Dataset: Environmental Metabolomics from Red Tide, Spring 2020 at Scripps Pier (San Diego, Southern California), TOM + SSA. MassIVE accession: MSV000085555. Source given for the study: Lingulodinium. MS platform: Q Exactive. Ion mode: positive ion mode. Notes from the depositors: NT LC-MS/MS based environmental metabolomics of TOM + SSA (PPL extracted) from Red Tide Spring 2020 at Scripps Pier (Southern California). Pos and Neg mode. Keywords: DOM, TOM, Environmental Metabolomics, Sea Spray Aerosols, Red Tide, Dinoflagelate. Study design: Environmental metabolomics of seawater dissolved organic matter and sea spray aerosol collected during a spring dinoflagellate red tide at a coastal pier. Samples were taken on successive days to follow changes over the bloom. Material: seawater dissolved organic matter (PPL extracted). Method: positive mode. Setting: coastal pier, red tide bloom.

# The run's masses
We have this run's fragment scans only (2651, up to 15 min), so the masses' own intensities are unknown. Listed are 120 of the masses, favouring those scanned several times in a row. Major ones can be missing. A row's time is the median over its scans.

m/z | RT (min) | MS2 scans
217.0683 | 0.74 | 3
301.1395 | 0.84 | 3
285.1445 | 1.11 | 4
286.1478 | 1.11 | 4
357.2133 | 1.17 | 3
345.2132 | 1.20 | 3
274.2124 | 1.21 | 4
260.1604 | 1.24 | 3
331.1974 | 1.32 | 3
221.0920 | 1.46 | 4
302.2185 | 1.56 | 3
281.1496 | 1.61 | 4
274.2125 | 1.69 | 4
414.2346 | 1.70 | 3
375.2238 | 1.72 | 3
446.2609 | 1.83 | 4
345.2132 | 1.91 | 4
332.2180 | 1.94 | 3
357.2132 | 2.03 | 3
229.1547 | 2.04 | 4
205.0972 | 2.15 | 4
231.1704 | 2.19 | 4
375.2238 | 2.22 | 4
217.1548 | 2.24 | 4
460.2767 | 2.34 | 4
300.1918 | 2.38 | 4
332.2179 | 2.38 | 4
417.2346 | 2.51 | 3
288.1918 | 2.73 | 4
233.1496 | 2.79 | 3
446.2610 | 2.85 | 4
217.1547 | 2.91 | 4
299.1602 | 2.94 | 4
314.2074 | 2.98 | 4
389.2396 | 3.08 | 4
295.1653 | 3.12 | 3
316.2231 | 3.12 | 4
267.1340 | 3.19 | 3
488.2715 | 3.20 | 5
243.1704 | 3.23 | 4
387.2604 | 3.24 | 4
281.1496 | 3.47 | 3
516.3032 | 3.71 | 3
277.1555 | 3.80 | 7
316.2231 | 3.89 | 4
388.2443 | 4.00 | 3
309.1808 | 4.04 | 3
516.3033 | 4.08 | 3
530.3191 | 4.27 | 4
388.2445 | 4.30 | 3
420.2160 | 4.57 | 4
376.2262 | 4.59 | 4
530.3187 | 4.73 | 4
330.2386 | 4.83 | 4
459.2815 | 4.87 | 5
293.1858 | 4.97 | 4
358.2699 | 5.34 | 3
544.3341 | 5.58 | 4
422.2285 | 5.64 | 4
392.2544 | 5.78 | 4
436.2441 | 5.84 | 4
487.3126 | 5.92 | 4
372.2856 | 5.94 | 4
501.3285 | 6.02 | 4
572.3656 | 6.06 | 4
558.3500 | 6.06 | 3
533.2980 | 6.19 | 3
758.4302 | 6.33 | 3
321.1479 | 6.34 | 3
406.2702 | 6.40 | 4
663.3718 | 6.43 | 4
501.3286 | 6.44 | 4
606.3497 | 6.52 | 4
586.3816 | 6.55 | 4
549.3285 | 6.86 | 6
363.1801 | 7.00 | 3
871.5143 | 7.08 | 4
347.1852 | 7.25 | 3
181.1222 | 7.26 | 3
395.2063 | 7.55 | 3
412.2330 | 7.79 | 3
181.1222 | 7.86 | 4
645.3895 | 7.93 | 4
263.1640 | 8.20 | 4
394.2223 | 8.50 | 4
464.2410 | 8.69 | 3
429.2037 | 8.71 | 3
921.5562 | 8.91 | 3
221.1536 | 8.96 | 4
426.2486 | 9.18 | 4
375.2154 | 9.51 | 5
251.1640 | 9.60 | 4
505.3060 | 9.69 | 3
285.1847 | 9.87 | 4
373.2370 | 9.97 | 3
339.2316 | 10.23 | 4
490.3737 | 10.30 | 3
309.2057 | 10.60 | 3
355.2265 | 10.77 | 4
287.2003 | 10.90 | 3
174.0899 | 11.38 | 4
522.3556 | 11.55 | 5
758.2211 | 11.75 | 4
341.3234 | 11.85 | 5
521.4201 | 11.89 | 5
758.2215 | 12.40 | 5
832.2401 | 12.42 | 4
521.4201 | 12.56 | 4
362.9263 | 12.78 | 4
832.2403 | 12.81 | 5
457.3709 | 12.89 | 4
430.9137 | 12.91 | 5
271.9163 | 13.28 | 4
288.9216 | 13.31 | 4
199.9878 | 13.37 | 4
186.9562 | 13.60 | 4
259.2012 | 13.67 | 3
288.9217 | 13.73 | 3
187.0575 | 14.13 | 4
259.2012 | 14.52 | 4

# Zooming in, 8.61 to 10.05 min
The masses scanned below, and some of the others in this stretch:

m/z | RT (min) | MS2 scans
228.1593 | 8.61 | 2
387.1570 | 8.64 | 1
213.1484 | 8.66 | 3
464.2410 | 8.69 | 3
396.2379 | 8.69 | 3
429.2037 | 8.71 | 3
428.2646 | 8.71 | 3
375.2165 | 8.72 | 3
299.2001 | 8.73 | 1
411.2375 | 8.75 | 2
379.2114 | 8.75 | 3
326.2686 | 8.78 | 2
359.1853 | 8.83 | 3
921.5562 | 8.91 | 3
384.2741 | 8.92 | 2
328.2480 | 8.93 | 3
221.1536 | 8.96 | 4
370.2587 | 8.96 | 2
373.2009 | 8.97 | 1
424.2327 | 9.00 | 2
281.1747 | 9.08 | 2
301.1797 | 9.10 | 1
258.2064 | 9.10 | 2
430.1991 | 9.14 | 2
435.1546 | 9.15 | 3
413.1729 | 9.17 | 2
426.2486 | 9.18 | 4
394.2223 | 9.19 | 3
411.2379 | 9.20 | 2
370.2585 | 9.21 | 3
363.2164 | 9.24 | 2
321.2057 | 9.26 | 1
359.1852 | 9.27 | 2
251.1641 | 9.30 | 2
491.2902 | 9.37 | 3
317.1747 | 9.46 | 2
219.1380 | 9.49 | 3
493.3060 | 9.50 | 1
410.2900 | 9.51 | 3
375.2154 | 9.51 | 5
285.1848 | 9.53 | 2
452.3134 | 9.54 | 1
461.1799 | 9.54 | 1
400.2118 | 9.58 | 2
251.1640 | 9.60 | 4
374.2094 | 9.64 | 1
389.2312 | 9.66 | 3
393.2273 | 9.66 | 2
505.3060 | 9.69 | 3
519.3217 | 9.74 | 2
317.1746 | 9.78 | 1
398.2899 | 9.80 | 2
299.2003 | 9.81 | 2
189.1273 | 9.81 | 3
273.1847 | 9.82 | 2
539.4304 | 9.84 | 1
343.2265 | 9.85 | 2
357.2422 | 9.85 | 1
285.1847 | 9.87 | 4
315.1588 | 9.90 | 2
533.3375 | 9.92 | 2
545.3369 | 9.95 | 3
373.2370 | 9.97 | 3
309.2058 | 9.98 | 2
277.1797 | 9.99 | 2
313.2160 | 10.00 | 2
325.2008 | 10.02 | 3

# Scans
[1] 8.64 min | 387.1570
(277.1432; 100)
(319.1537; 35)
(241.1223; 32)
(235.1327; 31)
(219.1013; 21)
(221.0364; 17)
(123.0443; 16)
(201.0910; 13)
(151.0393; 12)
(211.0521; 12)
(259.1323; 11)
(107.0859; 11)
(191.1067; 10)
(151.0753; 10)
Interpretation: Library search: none. Formula candidates: C18H28O7P+, score 0.17. Low-mass fragments fit 123.0443 C7H7O2+, 107.0859 C8H11+.

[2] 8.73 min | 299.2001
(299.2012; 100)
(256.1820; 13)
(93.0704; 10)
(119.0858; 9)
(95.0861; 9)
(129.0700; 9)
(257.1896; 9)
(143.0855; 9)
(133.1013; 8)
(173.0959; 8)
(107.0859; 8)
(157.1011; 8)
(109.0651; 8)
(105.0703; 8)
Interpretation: Composition C20H27O2+; not identified further. (p = 0.99).
Peak formulas, by exact mass:
  m/z 93.0704 C7H9+
  m/z 95.0861 C7H11+
  m/z 105.0703 C8H9+
  m/z 107.0859 C8H11+
  m/z 109.0651 C7H9O+
  m/z 119.0858 C9H11+
  m/z 129.0700 C10H9+
  m/z 133.1013 C10H13+
  m/z 143.0855 C11H11+
  m/z 157.1011 C12H13+
  m/z 173.0959 C12H13O+
  m/z 256.1820 C18H24O+•
  m/z 257.1896 C18H25O+ (loss of C2H2O)
  m/z 299.2012 C20H27O2+ (precursor)

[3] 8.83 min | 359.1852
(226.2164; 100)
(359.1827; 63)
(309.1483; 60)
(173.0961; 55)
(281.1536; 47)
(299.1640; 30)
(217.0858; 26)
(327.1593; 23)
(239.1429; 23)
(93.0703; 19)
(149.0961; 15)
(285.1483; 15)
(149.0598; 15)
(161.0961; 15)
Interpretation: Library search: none. Formula: undetermined. Mass differences fit CH4O to 327.1593, C2H4O2 to 299.1640. Low-mass fragments fit 149.0961 C10H13O+, 93.0703 C7H9+.

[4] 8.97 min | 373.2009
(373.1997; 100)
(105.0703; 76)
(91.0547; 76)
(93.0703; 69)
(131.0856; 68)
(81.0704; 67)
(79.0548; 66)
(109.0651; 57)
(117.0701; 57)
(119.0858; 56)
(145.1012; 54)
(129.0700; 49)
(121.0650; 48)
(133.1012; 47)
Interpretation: Level 3: related to the [M+H]+ ion of Canrenoic acid, CC12CCC(=O)C=C1C=CC1C2CCC2(C)C1CCC2(O)CCC(=O)O, with +O -H2 (+13.9793 Da). Likely C22H28O5, observed as [M+H]+. The link is tentative.
Peak formulas, by exact mass:
  m/z 79.0548 C6H7+
  m/z 81.0704 C6H9+
  m/z 91.0547 C7H7+
  m/z 93.0703 C7H9+
  m/z 105.0703 C8H9+
  m/z 109.0651 C7H9O+
  m/z 117.0701 C9H9+
  m/z 119.0858 C9H11+
  m/z 121.0650 C8H9O+
  m/z 129.0700 C10H9+
  m/z 131.0856 C10H11+
  m/z 133.1012 C10H13+
  m/z 145.1012 C11H13+
  m/z 373.1997 C22H29O5+ (precursor)

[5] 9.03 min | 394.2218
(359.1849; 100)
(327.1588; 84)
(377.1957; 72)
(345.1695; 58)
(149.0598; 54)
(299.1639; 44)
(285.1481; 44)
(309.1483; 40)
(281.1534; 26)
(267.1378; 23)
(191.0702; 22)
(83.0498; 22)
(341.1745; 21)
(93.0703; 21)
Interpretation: Likely formula C21H28O6 ([M+NH4]+, ion C21H32NO6+). (p = 0.99).
Peak formulas, by exact mass:
  m/z 83.0498 C5H7O+
  m/z 93.0703 C7H9+
  m/z 149.0598 C9H9O2+
  m/z 191.0702 C11H11O3+
  m/z 267.1378 C18H19O2+
  m/z 281.1534 C19H21O2+
  m/z 285.1481 C18H21O3+
  m/z 299.1639 C19H23O3+
  m/z 309.1483 C20H21O3+
  m/z 327.1588 C20H23O4+
  m/z 341.1745 C21H25O4+ (loss of 2 H2O + NH3)
  m/z 345.1695 C20H25O5+
  m/z 359.1849 C21H27O5+ (loss of H2O + NH3)
  m/z 377.1957 C21H29O6+ (loss of NH3)

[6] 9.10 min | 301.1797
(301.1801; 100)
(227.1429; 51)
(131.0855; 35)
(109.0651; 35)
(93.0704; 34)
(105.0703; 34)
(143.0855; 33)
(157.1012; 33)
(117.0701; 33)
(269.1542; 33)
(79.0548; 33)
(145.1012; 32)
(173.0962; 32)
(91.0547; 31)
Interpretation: Composition C19H25O3+; not identified further. (p = 1.00).
Peak formulas, by exact mass:
  m/z 79.0548 C6H7+
  m/z 91.0547 C7H7+
  m/z 93.0704 C7H9+
  m/z 105.0703 C8H9+
  m/z 109.0651 C7H9O+
  m/z 117.0701 C9H9+
  m/z 131.0855 C10H11+
  m/z 143.0855 C11H11+
  m/z 145.1012 C11H13+
  m/z 157.1012 C12H13+
  m/z 173.0962 C12H13O+
  m/z 227.1429 C16H19O+ (loss of C3H6O2)
  m/z 269.1542 C18H21O2+ (loss of CH4O)
  m/z 301.1801 C19H25O3+ (precursor)

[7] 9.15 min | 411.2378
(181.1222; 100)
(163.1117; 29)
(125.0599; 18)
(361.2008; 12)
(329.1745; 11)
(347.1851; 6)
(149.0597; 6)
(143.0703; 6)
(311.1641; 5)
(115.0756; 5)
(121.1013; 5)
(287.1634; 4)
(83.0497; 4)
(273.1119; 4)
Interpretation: Likely formula C22H34O7 ([M+H]+, ion C22H35O7+). (p = 0.91).
Peak formulas, by exact mass:
  m/z 83.0497 C5H7O+
  m/z 115.0756 C6H11O2+
  m/z 121.1013 C9H13+
  m/z 125.0599 C7H9O2+
  m/z 143.0703 C7H11O3+
  m/z 149.0597 C9H9O2+
  m/z 163.1117 C11H15O+
  m/z 181.1222 C11H17O2+
  m/z 311.1641 C20H23O3+
  m/z 329.1745 C20H25O4+
  m/z 347.1851 C20H27O5+
  m/z 361.2008 C21H29O5+

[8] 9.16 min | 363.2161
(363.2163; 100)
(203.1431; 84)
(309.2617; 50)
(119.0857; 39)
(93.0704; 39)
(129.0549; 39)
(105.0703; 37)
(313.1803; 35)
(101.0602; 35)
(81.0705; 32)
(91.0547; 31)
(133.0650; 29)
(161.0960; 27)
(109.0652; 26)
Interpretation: Likely formula C21H30O5 ([M+H]+, ion C21H31O5+). (p = 0.72).
Peak formulas, by exact mass:
  m/z 81.0705 C6H9+
  m/z 91.0547 C7H7+
  m/z 93.0704 C7H9+
  m/z 101.0602 C5H9O2+
  m/z 105.0703 C8H9+
  m/z 109.0652 C7H9O+
  m/z 119.0857 C9H11+
  m/z 129.0549 C6H9O3+
  m/z 133.0650 C9H9O+
  m/z 161.0960 C11H13O+
  m/z 203.1431 C14H19O+
  m/z 313.1803 C20H25O3+
  m/z 363.2163 C21H31O5+ (precursor)

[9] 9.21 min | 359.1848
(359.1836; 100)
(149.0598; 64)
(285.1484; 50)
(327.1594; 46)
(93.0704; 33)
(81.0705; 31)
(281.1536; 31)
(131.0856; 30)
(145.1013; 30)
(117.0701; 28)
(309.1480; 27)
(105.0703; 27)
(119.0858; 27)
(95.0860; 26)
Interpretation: Appears at about the same time as scan 5, and together they fit one molecule, C21H28O6, as [M+NH4]+ there and [M+H-H2O]+ here. So this ion is probably C21H27O5+.
Peak formulas, by exact mass:
  m/z 81.0705 C6H9+
  m/z 93.0704 C7H9+
  m/z 95.0860 C7H11+
  m/z 105.0703 C8H9+
  m/z 117.0701 C9H9+
  m/z 119.0858 C9H11+
  m/z 131.0856 C10H11+
  m/z 145.1013 C11H13+
  m/z 149.0598 C9H9O2+
  m/z 281.1536 C19H21O2+ (loss of C2H6O3)
  m/z 285.1484 C18H21O3+ (loss of C3H6O2)
  m/z 309.1480 C20H21O3+
  m/z 327.1594 C20H23O4+ (loss of CH4O)
  m/z 359.1836 C21H27O5+ (precursor)

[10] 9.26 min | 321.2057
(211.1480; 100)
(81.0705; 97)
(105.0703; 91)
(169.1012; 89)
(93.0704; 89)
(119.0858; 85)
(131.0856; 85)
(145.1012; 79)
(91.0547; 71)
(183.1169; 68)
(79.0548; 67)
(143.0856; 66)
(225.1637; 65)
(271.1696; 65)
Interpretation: Likely formula C19H28O4 ([M+H]+, ion C19H29O4+). (p = 0.75).
Peak formulas, by exact mass:
  m/z 79.0548 C6H7+
  m/z 81.0705 C6H9+
  m/z 91.0547 C7H7+
  m/z 93.0704 C7H9+
  m/z 105.0703 C8H9+
  m/z 119.0858 C9H11+
  m/z 131.0856 C10H11+
  m/z 143.0856 C11H11+
  m/z 145.1012 C11H13+
  m/z 169.1012 C13H13+
  m/z 211.1480 C16H19+
  m/z 225.1637 C17H21+
  m/z 271.1696 C18H23O2+

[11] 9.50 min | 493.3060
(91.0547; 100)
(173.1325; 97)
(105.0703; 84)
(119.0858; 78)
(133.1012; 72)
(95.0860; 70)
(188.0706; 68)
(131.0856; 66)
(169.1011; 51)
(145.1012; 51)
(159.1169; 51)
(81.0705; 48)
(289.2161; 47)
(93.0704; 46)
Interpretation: Tentative composition C30H41N2O4+. (p = 0.74).
Peak formulas, by exact mass:
  m/z 81.0705 C6H9+
  m/z 91.0547 C7H7+
  m/z 93.0704 C7H9+
  m/z 95.0860 C7H11+
  m/z 105.0703 C8H9+
  m/z 119.0858 C9H11+
  m/z 131.0856 C10H11+
  m/z 133.1012 C10H13+
  m/z 145.1012 C11H13+
  m/z 159.1169 C12H15+
  m/z 169.1011 C13H13+
  m/z 173.1325 C13H17+
  m/z 188.0706 C11H10NO2+
  m/z 289.2161 C19H29O2+

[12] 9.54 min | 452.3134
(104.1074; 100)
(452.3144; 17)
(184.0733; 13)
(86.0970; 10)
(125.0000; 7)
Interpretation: A weak lead: LPC O-14:1, C22H46NO6P, [M+H]+. (p = 0.55).
Peak formulas, by exact mass:
  m/z 86.0970 C5H12N+
  m/z 104.1074 C5H14NO+
  m/z 125.0000 C2H6O4P+
  m/z 184.0733 C5H15NO4P+
  m/z 452.3144 C22H47NO6P+ (precursor)

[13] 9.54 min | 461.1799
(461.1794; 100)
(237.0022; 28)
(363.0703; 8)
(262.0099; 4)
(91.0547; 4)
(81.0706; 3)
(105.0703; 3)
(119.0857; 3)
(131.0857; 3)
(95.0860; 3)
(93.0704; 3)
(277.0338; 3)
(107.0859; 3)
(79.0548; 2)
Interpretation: Tentative composition C24H29O9+.

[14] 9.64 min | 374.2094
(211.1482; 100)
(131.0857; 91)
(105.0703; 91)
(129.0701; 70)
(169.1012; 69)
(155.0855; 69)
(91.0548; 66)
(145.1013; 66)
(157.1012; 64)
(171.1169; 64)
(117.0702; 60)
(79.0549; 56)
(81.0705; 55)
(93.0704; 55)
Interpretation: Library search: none. Formula: undetermined. Low-mass fragments fit 171.1169 C13H15+, 169.1012 C13H13+, 157.1012 C12H13+, 155.0855 C12H11+, 145.1013 C11H13+, 131.0857 C10H11+, 129.0701 C10H9+, 117.0702 C9H9+, 105.0703 C8H9+, 93.0704 C7H9+, 91.0548 C7H7+.

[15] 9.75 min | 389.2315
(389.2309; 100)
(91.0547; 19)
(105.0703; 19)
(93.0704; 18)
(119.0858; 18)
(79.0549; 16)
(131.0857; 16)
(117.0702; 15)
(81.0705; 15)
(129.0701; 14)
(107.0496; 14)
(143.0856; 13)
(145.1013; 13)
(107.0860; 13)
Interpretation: Formula only (level 4): ion C23H33O5+; adduct uncertain.
Peak formulas, by exact mass:
  m/z 79.0549 C6H7+
  m/z 81.0705 C6H9+
  m/z 91.0547 C7H7+
  m/z 93.0704 C7H9+
  m/z 105.0703 C8H9+
  m/z 107.0496 C7H7O+
  m/z 107.0860 C8H11+
  m/z 117.0702 C9H9+
  m/z 119.0858 C9H11+
  m/z 129.0701 C10H9+
  m/z 131.0857 C10H11+
  m/z 143.0856 C11H11+
  m/z 145.1013 C11H13+
  m/z 389.2309 C23H33O5+ (precursor)

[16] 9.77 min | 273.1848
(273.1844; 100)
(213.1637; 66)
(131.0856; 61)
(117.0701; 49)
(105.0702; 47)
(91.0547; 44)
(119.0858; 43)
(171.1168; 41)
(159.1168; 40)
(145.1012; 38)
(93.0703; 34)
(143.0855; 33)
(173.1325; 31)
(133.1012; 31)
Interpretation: Composition C18H25O2+; not identified further. (p = 1.00).
Peak formulas, by exact mass:
  m/z 91.0547 C7H7+
  m/z 93.0703 C7H9+
  m/z 105.0702 C8H9+
  m/z 117.0701 C9H9+
  m/z 119.0858 C9H11+
  m/z 131.0856 C10H11+
  m/z 133.1012 C10H13+
  m/z 143.0855 C11H11+
  m/z 145.1012 C11H13+
  m/z 159.1168 C12H15+
  m/z 171.1168 C13H15+
  m/z 173.1325 C13H17+
  m/z 213.1637 C16H21+ (loss of C2H4O2)
  m/z 273.1844 C18H25O2+ (precursor)

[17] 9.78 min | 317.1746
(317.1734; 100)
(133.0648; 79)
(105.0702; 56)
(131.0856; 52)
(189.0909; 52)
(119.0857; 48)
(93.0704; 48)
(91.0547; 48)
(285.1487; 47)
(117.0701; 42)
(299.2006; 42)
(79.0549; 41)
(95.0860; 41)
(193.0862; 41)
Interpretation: Composition C19H25O4+; not identified further. (p = 1.00).
Peak formulas, by exact mass:
  m/z 79.0549 C6H7+
  m/z 91.0547 C7H7+
  m/z 93.0704 C7H9+
  m/z 95.0860 C7H11+
  m/z 105.0702 C8H9+
  m/z 117.0701 C9H9+
  m/z 119.0857 C9H11+
  m/z 131.0856 C10H11+
  m/z 133.0648 C9H9O+
  m/z 189.0909 C12H13O2+
  m/z 193.0862 C11H13O3+
  m/z 285.1487 C18H21O3+ (loss of CH4O)
  m/z 317.1734 C19H25O4+ (precursor)

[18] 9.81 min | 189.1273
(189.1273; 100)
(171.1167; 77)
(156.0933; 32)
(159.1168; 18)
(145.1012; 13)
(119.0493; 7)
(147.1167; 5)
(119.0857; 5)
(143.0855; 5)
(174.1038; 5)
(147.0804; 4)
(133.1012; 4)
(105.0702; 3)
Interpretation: Composition C13H17O+; not identified further. (p = 1.00).
Peak formulas, by exact mass:
  m/z 105.0702 C8H9+ (loss of C5H8O)
  m/z 119.0493 C8H7O+ (loss of C5H10)
  m/z 119.0857 C9H11+ (loss of C4H6O)
  m/z 133.1012 C10H13+ (loss of C3H4O)
  m/z 143.0855 C11H11+ (loss of C2H6O)
  m/z 145.1012 C11H13+ (loss of C2H4O)
  m/z 147.0804 C10H11O+ (loss of C3H6)
  m/z 147.1167 C11H15+ (loss of C2H2O)
  m/z 156.0933 C12H12+•
  m/z 159.1168 C12H15+ (loss of CH2O)
  m/z 171.1167 C13H15+ (loss of H2O)
  m/z 189.1273 C13H17O+ (precursor)

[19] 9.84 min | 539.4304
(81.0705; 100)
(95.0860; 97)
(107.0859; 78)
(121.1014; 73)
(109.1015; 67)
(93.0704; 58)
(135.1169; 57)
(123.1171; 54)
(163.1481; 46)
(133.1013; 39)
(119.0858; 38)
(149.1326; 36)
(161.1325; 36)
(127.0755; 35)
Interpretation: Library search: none. Formula: undetermined. Low-mass fragments fit 163.1481 C12H19+, 161.1325 C12H17+, 149.1326 C11H17+, 135.1169 C10H15+, 133.1013 C10H13+, 127.0755 C7H11O2+, 123.1171 C9H15+, 121.1014 C9H13+, 119.0858 C9H11+, 109.1015 C8H13+, 107.0859 C8H11+, 95.0860 C7H11+, 93.0704 C7H9+.

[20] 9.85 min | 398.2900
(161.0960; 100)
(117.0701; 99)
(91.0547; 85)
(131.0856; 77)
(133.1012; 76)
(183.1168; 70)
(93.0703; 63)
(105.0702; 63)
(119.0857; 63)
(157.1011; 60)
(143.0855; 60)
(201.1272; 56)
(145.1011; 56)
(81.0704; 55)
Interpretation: Composition C22H40NO5+; not identified further. (p = 1.00).
Peak formulas, by exact mass:
  m/z 81.0704 C6H9+
  m/z 91.0547 C7H7+
  m/z 93.0703 C7H9+
  m/z 105.0702 C8H9+
  m/z 117.0701 C9H9+
  m/z 119.0857 C9H11+
  m/z 131.0856 C10H11+
  m/z 133.1012 C10H13+
  m/z 143.0855 C11H11+
  m/z 145.1011 C11H13+
  m/z 157.1011 C12H13+
  m/z 161.0960 C11H13O+
  m/z 183.1168 C14H15+
  m/z 201.1272 C14H17O+

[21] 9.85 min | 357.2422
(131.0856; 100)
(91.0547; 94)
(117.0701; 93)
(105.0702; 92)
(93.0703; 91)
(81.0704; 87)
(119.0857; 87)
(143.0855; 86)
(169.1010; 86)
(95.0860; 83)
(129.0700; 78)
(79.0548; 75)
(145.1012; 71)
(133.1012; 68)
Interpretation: Composition C23H33O3+; not identified further. (p = 1.00).
Peak formulas, by exact mass:
  m/z 79.0548 C6H7+
  m/z 81.0704 C6H9+
  m/z 91.0547 C7H7+
  m/z 93.0703 C7H9+
  m/z 95.0860 C7H11+
  m/z 105.0702 C8H9+
  m/z 117.0701 C9H9+
  m/z 119.0857 C9H11+
  m/z 129.0700 C10H9+
  m/z 131.0856 C10H11+
  m/z 133.1012 C10H13+
  m/z 143.0855 C11H11+
  m/z 145.1012 C11H13+
  m/z 169.1010 C13H13+

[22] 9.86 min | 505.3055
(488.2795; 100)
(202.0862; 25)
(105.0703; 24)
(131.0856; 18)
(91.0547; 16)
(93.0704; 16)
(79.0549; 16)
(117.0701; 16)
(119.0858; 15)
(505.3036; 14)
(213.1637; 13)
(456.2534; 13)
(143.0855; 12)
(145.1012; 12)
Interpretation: Tentative composition C31H41N2O4+. (p = 0.84).
Peak formulas, by exact mass:
  m/z 79.0549 C6H7+
  m/z 91.0547 C7H7+
  m/z 93.0704 C7H9+
  m/z 105.0703 C8H9+
  m/z 117.0701 C9H9+
  m/z 119.0858 C9H11+
  m/z 131.0856 C10H11+
  m/z 143.0855 C11H11+
  m/z 145.1012 C11H13+
  m/z 202.0862 C12H12NO2+
  m/z 213.1637 C16H21+
  m/z 456.2534 C30H34NO3+
  m/z 488.2795 C31H38NO4+ (loss of NH3)
  m/z 505.3036 C31H41N2O4+ (precursor)

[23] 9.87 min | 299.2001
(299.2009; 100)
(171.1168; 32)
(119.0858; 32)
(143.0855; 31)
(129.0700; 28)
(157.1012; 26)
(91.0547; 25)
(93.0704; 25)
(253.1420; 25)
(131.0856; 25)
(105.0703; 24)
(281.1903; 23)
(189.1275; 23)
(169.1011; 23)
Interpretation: Composition C20H27O2+; not identified further. (p = 1.00).
Peak formulas, by exact mass:
  m/z 91.0547 C7H7+
  m/z 93.0704 C7H9+
  m/z 105.0703 C8H9+
  m/z 119.0858 C9H11+
  m/z 129.0700 C10H9+
  m/z 131.0856 C10H11+
  m/z 143.0855 C11H11+
  m/z 157.1012 C12H13+
  m/z 169.1011 C13H13+
  m/z 171.1168 C13H15+
  m/z 189.1275 C13H17O+
  m/z 281.1903 C20H25O+ (loss of H2O)
  m/z 299.2009 C20H27O2+ (precursor)

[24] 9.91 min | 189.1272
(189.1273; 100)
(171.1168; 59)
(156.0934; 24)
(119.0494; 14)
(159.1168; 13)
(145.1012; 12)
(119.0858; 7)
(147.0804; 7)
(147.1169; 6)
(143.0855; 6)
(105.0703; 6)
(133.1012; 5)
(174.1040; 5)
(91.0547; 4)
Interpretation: Composition C13H17O+; not identified further. (p = 1.00).
Peak formulas, by exact mass:
  m/z 91.0547 C7H7+ (loss of C6H10O)
  m/z 105.0703 C8H9+ (loss of C5H8O)
  m/z 119.0494 C8H7O+ (loss of C5H10)
  m/z 119.0858 C9H11+ (loss of C4H6O)
  m/z 133.1012 C10H13+ (loss of C3H4O)
  m/z 143.0855 C11H11+ (loss of C2H6O)
  m/z 145.1012 C11H13+ (loss of C2H4O)
  m/z 147.0804 C10H11O+ (loss of C3H6)
  m/z 147.1169 C11H15+ (loss of C2H2O)
  m/z 156.0934 C12H12+•
  m/z 159.1168 C12H15+ (loss of CH2O)
  m/z 171.1168 C13H15+ (loss of H2O)
  m/z 189.1273 C13H17O+ (precursor)

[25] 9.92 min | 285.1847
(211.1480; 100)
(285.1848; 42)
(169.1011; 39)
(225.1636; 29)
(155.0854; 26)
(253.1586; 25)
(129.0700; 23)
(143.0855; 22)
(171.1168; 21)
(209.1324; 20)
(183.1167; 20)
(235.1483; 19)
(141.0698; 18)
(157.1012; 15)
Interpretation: Composition C19H25O2+; not identified further. (p = 1.00).
Peak formulas, by exact mass:
  m/z 129.0700 C10H9+
  m/z 141.0698 C11H9+
  m/z 143.0855 C11H11+
  m/z 155.0854 C12H11+
  m/z 157.1012 C12H13+
  m/z 169.1011 C13H13+
  m/z 171.1168 C13H15+
  m/z 183.1167 C14H15+
  m/z 209.1324 C16H17+ (loss of C3H8O2)
  m/z 211.1480 C16H19+ (loss of C3H6O2)
  m/z 225.1636 C17H21+ (loss of C2H4O2)
  m/z 235.1483 C18H19+
  m/z 253.1586 C18H21O+ (loss of CH4O)
  m/z 285.1848 C19H25O2+ (precursor)

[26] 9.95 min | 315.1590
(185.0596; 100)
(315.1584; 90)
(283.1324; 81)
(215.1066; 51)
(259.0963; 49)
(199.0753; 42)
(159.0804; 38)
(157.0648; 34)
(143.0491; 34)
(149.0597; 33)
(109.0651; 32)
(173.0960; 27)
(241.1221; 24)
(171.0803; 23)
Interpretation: Composition C19H23O4+; not identified further. (p = 0.99).
Peak formulas, by exact mass:
  m/z 109.0651 C7H9O+
  m/z 143.0491 C10H7O+
  m/z 149.0597 C9H9O2+
  m/z 157.0648 C11H9O+
  m/z 159.0804 C11H11O+
  m/z 171.0803 C12H11O+
  m/z 173.0960 C12H13O+
  m/z 185.0596 C12H9O2+
  m/z 199.0753 C13H11O2+
  m/z 215.1066 C14H15O2+
  m/z 241.1221 C16H17O2+ (loss of C3H6O2)
  m/z 259.0963 C15H15O4+ (loss of C4H8)
  m/z 283.1324 C18H19O3+ (loss of CH4O)
  m/z 315.1584 C19H23O4+ (precursor)

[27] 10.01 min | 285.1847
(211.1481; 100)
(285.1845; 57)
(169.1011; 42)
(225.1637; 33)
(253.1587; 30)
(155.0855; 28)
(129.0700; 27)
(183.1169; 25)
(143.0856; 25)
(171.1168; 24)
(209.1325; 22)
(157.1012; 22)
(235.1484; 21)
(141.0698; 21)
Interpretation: Composition C19H25O2+; not identified further. (p = 1.00).
Peak formulas, by exact mass:
  m/z 129.0700 C10H9+
  m/z 141.0698 C11H9+
  m/z 143.0856 C11H11+
  m/z 155.0855 C12H11+
  m/z 157.1012 C12H13+
  m/z 169.1011 C13H13+
  m/z 171.1168 C13H15+
  m/z 183.1169 C14H15+
  m/z 209.1325 C16H17+ (loss of C3H8O2)
  m/z 211.1481 C16H19+ (loss of C3H6O2)
  m/z 225.1637 C17H21+ (loss of C2H4O2)
  m/z 235.1484 C18H19+
  m/z 253.1587 C18H21O+ (loss of CH4O)
  m/z 285.1845 C19H25O2+ (precursor)

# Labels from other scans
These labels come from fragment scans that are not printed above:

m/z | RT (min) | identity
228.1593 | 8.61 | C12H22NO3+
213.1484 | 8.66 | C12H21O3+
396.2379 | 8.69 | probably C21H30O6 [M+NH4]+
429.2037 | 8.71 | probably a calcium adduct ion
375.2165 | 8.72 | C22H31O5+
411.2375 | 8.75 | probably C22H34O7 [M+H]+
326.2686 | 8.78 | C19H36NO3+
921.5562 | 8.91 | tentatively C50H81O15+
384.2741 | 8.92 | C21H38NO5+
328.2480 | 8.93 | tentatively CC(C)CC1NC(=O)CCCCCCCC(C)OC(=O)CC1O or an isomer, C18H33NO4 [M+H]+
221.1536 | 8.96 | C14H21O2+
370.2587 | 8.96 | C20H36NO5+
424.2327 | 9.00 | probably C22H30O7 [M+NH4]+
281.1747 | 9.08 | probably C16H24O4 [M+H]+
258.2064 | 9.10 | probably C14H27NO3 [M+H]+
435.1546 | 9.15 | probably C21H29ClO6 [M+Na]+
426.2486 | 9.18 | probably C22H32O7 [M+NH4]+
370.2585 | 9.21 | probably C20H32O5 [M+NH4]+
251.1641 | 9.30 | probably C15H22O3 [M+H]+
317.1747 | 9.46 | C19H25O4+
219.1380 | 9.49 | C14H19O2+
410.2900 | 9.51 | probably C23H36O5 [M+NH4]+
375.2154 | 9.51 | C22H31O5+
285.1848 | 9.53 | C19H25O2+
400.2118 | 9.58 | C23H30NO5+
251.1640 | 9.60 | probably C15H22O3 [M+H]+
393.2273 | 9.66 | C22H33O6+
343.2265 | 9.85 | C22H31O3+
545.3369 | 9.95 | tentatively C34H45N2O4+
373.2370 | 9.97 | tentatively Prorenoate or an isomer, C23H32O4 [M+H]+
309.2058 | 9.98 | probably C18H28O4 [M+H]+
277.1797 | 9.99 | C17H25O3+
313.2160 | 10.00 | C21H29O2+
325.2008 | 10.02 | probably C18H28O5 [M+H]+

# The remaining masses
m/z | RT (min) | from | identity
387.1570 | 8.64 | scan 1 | no label
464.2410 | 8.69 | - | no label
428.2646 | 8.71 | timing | probably [M+NH4]+ of the molecule that gives 411.2375 (C22H34O7)
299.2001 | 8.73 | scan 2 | C20H27O2+
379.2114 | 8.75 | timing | probably [M+H]+ of the molecule that gives 396.2379 (C21H30O6)
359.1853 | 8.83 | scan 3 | no label
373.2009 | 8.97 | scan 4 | probably C22H28O5 [M+H]+
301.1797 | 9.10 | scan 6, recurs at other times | C19H25O3+ (perhaps background, or a peak's tail)
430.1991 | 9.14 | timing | probably [M+NH4]+ of the molecule that gives 435.1546 (C21H29ClO6)
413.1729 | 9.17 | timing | probably [M+H]+ of the molecule that gives 435.1546 (C21H29ClO6)
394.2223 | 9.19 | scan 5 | probably C21H28O6 [M+NH4]+
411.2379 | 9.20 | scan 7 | probably C22H34O7 [M+H]+
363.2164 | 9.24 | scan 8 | probably C21H30O5 [M+H]+
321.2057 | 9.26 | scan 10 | probably C19H28O4 [M+H]+
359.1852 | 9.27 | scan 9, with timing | probably [M+H-H2O]+ of the molecule that gives 394.2223 (C21H28O6)
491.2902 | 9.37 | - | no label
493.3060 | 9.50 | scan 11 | tentatively C30H41N2O4+
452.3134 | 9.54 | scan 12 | tentatively LPC O-14:1, C22H46NO6P [M+H]+
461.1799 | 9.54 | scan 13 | tentatively C24H29O9+
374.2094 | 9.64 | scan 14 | no label
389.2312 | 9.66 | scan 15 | C23H33O5+
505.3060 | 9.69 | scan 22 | tentatively C31H41N2O4+
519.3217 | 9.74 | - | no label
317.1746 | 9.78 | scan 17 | C19H25O4+
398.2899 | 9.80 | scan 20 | C22H40NO5+
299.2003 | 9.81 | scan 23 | C20H27O2+
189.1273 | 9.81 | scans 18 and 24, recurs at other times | C13H17O+ (perhaps background, or a peak's tail)
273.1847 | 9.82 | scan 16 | C18H25O2+
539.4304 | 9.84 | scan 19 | no label
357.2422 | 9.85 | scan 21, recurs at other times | C23H33O3+ (perhaps background, or a peak's tail)
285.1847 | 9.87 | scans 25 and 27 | C19H25O2+
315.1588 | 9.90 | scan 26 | C19H23O4+
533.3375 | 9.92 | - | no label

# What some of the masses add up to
- At 8.69 min, 2 masses probably come from one molecule, C21H30O6: 396.2379 [M+NH4]+ and 379.2114 [M+H]+.
- At 8.75 min, 2 masses probably come from one molecule, C22H34O7: 411.2375 [M+H]+ and 428.2646 [M+NH4]+.
- At 9.15 min, 3 masses probably come from one molecule, C21H29ClO6: 435.1546 [M+Na]+, 413.1729 [M+H]+ and 430.1991 [M+NH4]+.
- At 9.19 min, 2 masses probably come from one molecule, C21H28O6: 394.2223 [M+NH4]+ and 359.1852 [M+H-H2O]+.